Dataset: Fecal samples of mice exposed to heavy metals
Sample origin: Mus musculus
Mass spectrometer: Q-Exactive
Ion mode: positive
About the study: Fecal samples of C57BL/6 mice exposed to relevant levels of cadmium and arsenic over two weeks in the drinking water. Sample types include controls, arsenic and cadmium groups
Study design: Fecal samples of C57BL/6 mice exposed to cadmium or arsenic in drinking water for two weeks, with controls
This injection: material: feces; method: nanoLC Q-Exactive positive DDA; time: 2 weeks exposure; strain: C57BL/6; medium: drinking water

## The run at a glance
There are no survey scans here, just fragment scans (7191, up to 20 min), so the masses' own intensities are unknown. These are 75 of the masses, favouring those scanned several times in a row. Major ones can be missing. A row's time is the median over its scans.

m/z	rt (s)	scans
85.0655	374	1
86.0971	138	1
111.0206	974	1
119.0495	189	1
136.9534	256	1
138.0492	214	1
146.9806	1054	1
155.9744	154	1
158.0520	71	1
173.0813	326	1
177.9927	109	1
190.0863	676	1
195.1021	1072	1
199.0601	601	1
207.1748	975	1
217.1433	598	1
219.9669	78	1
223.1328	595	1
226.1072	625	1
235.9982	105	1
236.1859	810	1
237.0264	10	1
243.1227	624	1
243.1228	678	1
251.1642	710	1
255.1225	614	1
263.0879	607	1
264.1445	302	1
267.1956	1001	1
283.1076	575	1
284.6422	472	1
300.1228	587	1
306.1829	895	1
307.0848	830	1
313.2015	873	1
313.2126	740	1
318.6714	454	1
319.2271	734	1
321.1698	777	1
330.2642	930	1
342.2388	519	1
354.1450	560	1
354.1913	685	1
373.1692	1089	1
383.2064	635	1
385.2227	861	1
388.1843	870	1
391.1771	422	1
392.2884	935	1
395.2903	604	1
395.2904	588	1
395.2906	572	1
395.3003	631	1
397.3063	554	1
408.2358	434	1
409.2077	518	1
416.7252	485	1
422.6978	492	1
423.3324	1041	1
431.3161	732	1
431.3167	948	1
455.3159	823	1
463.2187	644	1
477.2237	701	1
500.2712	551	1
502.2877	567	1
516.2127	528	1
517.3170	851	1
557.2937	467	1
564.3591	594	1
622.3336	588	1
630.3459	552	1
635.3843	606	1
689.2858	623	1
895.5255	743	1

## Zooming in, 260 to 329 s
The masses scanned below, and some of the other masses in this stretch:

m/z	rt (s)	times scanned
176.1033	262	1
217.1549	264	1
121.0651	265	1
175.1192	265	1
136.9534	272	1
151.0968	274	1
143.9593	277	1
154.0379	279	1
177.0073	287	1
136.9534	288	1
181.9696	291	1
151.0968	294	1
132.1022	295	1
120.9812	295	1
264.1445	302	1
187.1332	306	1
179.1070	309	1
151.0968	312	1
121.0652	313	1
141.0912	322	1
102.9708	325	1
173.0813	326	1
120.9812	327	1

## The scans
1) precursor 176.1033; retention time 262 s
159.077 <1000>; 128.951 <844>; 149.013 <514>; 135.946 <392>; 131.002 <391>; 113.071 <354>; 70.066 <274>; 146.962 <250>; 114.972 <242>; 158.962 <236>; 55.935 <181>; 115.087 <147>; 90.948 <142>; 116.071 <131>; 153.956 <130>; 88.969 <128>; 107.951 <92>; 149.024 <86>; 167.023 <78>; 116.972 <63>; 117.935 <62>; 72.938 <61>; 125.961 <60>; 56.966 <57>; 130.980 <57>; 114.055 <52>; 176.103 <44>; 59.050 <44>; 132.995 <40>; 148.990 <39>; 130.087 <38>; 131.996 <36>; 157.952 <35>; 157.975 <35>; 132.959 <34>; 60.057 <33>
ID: Tentatively Citrulline, NC(=O)NCCCC(N)C(=O)O (C6H13N3O3, [M+H]+). Much of the strong signal is not assigned to this ion.

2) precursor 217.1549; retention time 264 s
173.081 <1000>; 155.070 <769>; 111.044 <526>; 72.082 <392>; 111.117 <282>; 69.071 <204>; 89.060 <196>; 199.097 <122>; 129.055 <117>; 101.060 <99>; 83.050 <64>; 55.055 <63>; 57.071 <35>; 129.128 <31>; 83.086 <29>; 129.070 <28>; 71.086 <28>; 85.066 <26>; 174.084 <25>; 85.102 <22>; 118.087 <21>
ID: Ion formula C10H21N2O3+; adduct and structure open. A better scan would help confirm this.

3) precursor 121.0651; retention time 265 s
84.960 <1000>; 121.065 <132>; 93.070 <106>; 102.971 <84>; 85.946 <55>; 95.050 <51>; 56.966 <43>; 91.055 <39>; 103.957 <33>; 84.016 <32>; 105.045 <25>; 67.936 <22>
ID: Ion formula C8H9O+; adduct and structure open. This ion alone may not settle the call. Much of the strong signal is not assigned to this ion.

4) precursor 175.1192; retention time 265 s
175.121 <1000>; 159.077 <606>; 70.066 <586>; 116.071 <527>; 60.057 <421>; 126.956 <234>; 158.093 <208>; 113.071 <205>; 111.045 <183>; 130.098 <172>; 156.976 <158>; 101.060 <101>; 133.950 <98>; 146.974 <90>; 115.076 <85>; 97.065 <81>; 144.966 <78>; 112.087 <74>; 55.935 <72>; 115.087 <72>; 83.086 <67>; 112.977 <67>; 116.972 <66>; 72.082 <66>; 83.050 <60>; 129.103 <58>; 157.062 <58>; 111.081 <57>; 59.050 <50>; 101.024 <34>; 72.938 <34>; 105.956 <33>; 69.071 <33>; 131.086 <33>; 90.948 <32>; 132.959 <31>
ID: [M+H]+ of C6H14N4O2, probably Arginine, NC(N)=NCCCC(N)C(=O)O. Class: Carboxylic acids and derivatives.
Peak assignments: m/z 175.121 C6H15N4O2+ precursor | m/z 158.093 C6H12N3O2+ loss of NH3 | m/z 130.098 C5H12N3O+ loss of CH3NO | m/z 116.071 C5H10NO2+ from *CCCC(N)C(=O)O | m/z 115.087 C5H11N2O+ loss of CH4N2O | m/z 113.071 C5H9N2O+ loss of CH6N2O | m/z 112.087 C5H10N3+ loss of CH5NO2 | m/z 72.082 C4H10N+ | m/z 70.066 C4H8N+ | m/z 59.050 C3H7O+
Candidates for C6H14N4O2 [M+H]+, with the chance of each: 83% Arginine, NC(N)=NCCCC(N)C(=O)O | 17% not listed

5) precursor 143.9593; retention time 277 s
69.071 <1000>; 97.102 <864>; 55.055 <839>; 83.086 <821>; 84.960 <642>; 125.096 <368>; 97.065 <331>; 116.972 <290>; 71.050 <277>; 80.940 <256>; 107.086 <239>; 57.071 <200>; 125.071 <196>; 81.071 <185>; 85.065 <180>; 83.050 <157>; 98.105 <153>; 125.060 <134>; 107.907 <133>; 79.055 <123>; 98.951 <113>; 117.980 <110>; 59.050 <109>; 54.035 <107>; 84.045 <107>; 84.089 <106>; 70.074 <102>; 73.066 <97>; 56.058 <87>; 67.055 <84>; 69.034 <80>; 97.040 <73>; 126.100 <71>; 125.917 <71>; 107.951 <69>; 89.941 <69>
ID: Unknown.

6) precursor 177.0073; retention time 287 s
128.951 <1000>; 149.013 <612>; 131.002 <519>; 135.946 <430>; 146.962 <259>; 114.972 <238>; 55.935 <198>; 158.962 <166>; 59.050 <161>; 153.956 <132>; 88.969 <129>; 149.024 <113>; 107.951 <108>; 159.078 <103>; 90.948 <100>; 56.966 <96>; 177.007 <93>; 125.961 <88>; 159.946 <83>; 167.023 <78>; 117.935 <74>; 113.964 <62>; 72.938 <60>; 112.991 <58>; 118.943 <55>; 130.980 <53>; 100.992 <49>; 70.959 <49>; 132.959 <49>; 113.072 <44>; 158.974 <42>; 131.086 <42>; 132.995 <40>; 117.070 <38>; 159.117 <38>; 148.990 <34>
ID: Likely inorganic or metal-containing ion.

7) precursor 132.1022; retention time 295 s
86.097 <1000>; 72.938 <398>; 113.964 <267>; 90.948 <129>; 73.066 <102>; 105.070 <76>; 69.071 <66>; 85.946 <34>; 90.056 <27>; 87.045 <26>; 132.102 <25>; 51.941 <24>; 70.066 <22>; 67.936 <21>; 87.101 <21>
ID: Likely formula C6H13NO2 ([M+H]+, ion C6H14NO2+). Class: Carboxylic acids and derivatives.
Peak assignments: m/z 132.102 C6H14NO2+ precursor | m/z 86.097 C5H12N+ loss of CH2O2 | m/z 73.066 C4H9O+ loss of C2H5NO | m/z 69.071 C5H9+ loss of CH5NO2
Candidates for C6H13NO2 [M+H]+, with the chance of each: 25% Leucine, CC(C)CC(N)C(=O)O | 11% Isoleucine, CCC(C)C(N)C(=O)O | 3% Norleucine, CCCCC(N)C(=O)O | 61% not listed

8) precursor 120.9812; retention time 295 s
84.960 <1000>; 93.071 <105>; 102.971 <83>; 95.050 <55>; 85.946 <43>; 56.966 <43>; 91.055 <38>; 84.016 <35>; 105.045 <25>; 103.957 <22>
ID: Probably not a sample metabolite as such: calcium adduct ion, CaCH5O4+.

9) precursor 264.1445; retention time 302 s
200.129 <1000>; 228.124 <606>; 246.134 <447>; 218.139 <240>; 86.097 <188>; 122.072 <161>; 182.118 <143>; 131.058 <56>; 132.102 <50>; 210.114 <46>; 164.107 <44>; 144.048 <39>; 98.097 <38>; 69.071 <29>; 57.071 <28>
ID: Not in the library, but it fragments like a known compound (CC(C)(C)C(N)C(=O)OCC(=O)C(O)C(O)C(O)CO) offset by -30.0106 = -CH2O. Likely C11H21NO6, observed as [M+H]+. Treat the relationship as a lead only.
Peak assignments: m/z 246.134 C11H20NO5+ loss of H2O | m/z 228.124 C11H18NO4+ loss of 2 H2O | m/z 218.139 C10H20NO4+ loss of CH2O2 | m/z 210.114 C11H16NO3+ loss of 3 H2O | m/z 200.129 C10H18NO3+ loss of CH2O2 + H2O | m/z 182.118 C10H16NO2+ | m/z 164.107 C10H14NO+ | m/z 132.102 C6H14NO2+ | m/z 98.097 C6H12N+ | m/z 86.097 C5H12N+ | m/z 69.071 C5H9+

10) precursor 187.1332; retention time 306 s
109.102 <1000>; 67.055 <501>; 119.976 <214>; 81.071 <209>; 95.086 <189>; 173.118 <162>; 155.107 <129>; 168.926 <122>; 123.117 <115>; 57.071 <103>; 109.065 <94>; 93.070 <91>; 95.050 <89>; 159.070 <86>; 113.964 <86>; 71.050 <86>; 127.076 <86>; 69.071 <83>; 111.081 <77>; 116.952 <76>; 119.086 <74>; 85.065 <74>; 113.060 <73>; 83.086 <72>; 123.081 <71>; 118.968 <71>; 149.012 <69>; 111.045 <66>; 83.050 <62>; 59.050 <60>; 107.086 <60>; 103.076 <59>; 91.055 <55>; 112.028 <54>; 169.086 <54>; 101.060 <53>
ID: Likely formula C10H18O3 ([M+H]+, ion C10H19O3+).
Peak assignments: m/z 173.118 C9H17O3+ loss of CH2 | m/z 155.107 C9H15O2+ loss of CH4O | m/z 127.076 C7H11O2+ loss of C3H8O | m/z 123.117 C9H15+ loss of CH2O2 + H2O | m/z 123.081 C8H11O+ | m/z 119.086 C9H11+ | m/z 113.060 C6H9O2+ loss of C4H10O | m/z 111.081 C7H11O+ loss of C3H8O2 | m/z 109.102 C8H13+ loss of C2H6O3 | m/z 109.065 C7H9O+ | m/z 107.086 C8H11+ | m/z 103.076 C5H11O2+ loss of C5H8O | m/z 101.060 C5H9O2+ loss of C5H10O | m/z 95.086 C7H11+ loss of C3H8O3 | m/z 95.050 C6H7O+ | m/z 93.070 C7H9+ | m/z 91.055 C7H7+ | m/z 85.065 C5H9O+ | m/z 83.086 C6H11+ | m/z 83.050 C5H7O+ | m/z 81.071 C6H9+ | m/z 71.050 C4H7O+ | m/z 69.071 C5H9+ | m/z 67.055 C5H7+ | m/z 59.050 C3H7O+ | m/z 57.071 C4H9+

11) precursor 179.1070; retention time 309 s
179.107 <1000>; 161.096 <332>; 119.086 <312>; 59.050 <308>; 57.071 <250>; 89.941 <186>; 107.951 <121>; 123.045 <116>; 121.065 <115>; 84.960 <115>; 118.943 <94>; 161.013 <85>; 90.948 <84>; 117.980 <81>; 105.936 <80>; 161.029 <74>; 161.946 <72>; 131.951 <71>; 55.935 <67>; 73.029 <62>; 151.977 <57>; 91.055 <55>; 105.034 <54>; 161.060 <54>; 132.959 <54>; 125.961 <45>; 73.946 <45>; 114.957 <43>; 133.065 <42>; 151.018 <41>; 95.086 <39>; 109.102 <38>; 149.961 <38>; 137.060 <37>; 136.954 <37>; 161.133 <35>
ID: Likely formula C11H14O2 ([M+H]+, ion C11H15O2+).
Peak assignments: m/z 179.107 C11H15O2+ precursor | m/z 161.096 C11H13O+ loss of H2O | m/z 137.060 C8H9O2+ loss of C3H6 | m/z 133.065 C9H9O+ loss of C2H6O | m/z 123.045 C7H7O2+ loss of C4H8 | m/z 121.065 C8H9O+ loss of C3H6O | m/z 119.086 C9H11+ loss of C2H4O2 | m/z 109.102 C8H13+ loss of C3H2O2 | m/z 105.034 C7H5O+ loss of C4H10O | m/z 95.086 C7H11+ loss of C4H4O2 | m/z 91.055 C7H7+ loss of C4H8O2 | m/z 73.029 C3H5O2+ | m/z 59.050 C3H7O+ | m/z 57.071 C4H9+
Candidates for C11H14O2 [M+H]+, with the chance of each: 10% 4-tert-Butylbenzoic acid, CC(C)(C)c1ccc(C(=O)O)cc1 | 3% 1-[4-(2-hydroxypropan-2-yl)phenyl]ethanone, CC(=O)c1ccc(C(C)(C)O)cc1 | 3% 2-tert-butylbenzoic acid, CC(C)(C)c1ccccc1C(=O)O | 84% not listed

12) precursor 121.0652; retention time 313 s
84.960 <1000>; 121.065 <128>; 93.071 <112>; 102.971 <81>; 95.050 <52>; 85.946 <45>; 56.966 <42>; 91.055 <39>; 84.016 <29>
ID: Ion formula C8H9O+; adduct and structure open. This ion alone may not settle the call. Much of the strong signal is not assigned to this ion.

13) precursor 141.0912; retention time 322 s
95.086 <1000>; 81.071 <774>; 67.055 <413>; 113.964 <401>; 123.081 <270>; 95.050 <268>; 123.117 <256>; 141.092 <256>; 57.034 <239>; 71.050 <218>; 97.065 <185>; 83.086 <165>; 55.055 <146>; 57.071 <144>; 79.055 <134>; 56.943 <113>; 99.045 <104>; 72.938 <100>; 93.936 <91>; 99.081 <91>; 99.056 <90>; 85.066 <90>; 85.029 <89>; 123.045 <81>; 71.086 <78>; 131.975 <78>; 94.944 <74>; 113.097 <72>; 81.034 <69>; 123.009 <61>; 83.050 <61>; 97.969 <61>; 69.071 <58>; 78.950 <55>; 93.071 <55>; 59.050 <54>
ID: Likely formula C8H12O2 ([M+H]+, ion C8H13O2+).
Peak assignments: m/z 141.092 C8H13O2+ precursor | m/z 123.081 C8H11O+ loss of H2O | m/z 113.097 C7H13O+ loss of CO | m/z 99.081 C6H11O+ loss of C2H2O | m/z 99.045 C5H7O2+ loss of C3H6 | m/z 97.065 C6H9O+ loss of C2H4O | m/z 95.086 C7H11+ loss of CH2O2 | m/z 95.050 C6H7O+ loss of C2H6O | m/z 93.071 C7H9+ loss of CH4O2 | m/z 85.066 C5H9O+ loss of C3H4O | m/z 85.029 C4H5O2+ loss of C4H8 | m/z 83.086 C6H11+ loss of C2H2O2 | m/z 83.050 C5H7O+ loss of C3H6O | m/z 81.071 C6H9+ loss of C2H4O2 | m/z 81.034 C5H5O+ loss of C3H8O | m/z 79.055 C6H7+ loss of C2H6O2 | m/z 71.086 C5H11+ loss of C3H2O2 | m/z 71.050 C4H7O+ loss of C4H6O | m/z 69.071 C5H9+ loss of C3H4O2 | m/z 67.055 C5H7+ loss of C3H6O2 | m/z 59.050 C3H7O+ loss of C5H6O | m/z 57.071 C4H9+ loss of C4H4O2 | m/z 57.034 C3H5O+ loss of C5H8O | m/z 55.055 C4H7+ loss of C4H6O2

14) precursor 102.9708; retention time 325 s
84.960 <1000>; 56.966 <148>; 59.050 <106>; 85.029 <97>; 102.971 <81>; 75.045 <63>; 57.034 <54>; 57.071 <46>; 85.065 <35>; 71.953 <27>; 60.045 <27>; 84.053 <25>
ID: Losses from the precursor: H2O to 84.960, CH2O2 to 56.966.

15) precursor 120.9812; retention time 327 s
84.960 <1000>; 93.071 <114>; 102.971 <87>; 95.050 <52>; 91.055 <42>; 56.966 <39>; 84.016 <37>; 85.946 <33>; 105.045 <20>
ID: Probably not a sample metabolite as such: calcium adduct ion, CaCH5O4+.

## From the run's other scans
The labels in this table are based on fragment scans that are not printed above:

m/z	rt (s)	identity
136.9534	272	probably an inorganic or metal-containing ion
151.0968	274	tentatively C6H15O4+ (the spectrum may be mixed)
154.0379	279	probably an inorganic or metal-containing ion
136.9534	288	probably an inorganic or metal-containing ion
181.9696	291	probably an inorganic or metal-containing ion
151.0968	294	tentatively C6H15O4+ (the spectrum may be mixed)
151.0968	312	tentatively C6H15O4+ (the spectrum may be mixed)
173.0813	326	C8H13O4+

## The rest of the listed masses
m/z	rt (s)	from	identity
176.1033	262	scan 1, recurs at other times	tentatively Citrulline, C6H13N3O3 [M+H]+ (the spectrum may be mixed) (perhaps background, or a peak's tail)
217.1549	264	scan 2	probably C10H21N2O3+
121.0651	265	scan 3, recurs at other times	probably C8H9O+ (the spectrum may be mixed) (perhaps background, or a peak's tail)
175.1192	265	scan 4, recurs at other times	likely Arginine, C6H14N4O2 [M+H]+ (perhaps background, or a peak's tail)
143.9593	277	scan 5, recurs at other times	no label (perhaps background, or a peak's tail)
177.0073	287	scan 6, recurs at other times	probably an inorganic or metal-containing ion (perhaps background, or a peak's tail)
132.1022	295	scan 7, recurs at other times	probably C6H13NO2 [M+H]+ (perhaps background, or a peak's tail)
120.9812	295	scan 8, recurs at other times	probably a calcium adduct ion (perhaps background, or a peak's tail)
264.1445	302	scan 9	probably C11H21NO6 [M+H]+
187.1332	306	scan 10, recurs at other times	probably C10H18O3 [M+H]+ (perhaps background, or a peak's tail)
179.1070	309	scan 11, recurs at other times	probably C11H14O2 [M+H]+ (perhaps background, or a peak's tail)
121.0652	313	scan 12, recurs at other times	probably C8H9O+ (the spectrum may be mixed) (perhaps background, or a peak's tail)
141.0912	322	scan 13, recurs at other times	probably C8H12O2 [M+H]+ (perhaps background, or a peak's tail)
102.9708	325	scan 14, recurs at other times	no label (perhaps background, or a peak's tail)
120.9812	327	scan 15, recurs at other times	probably a calcium adduct ion (perhaps background, or a peak's tail)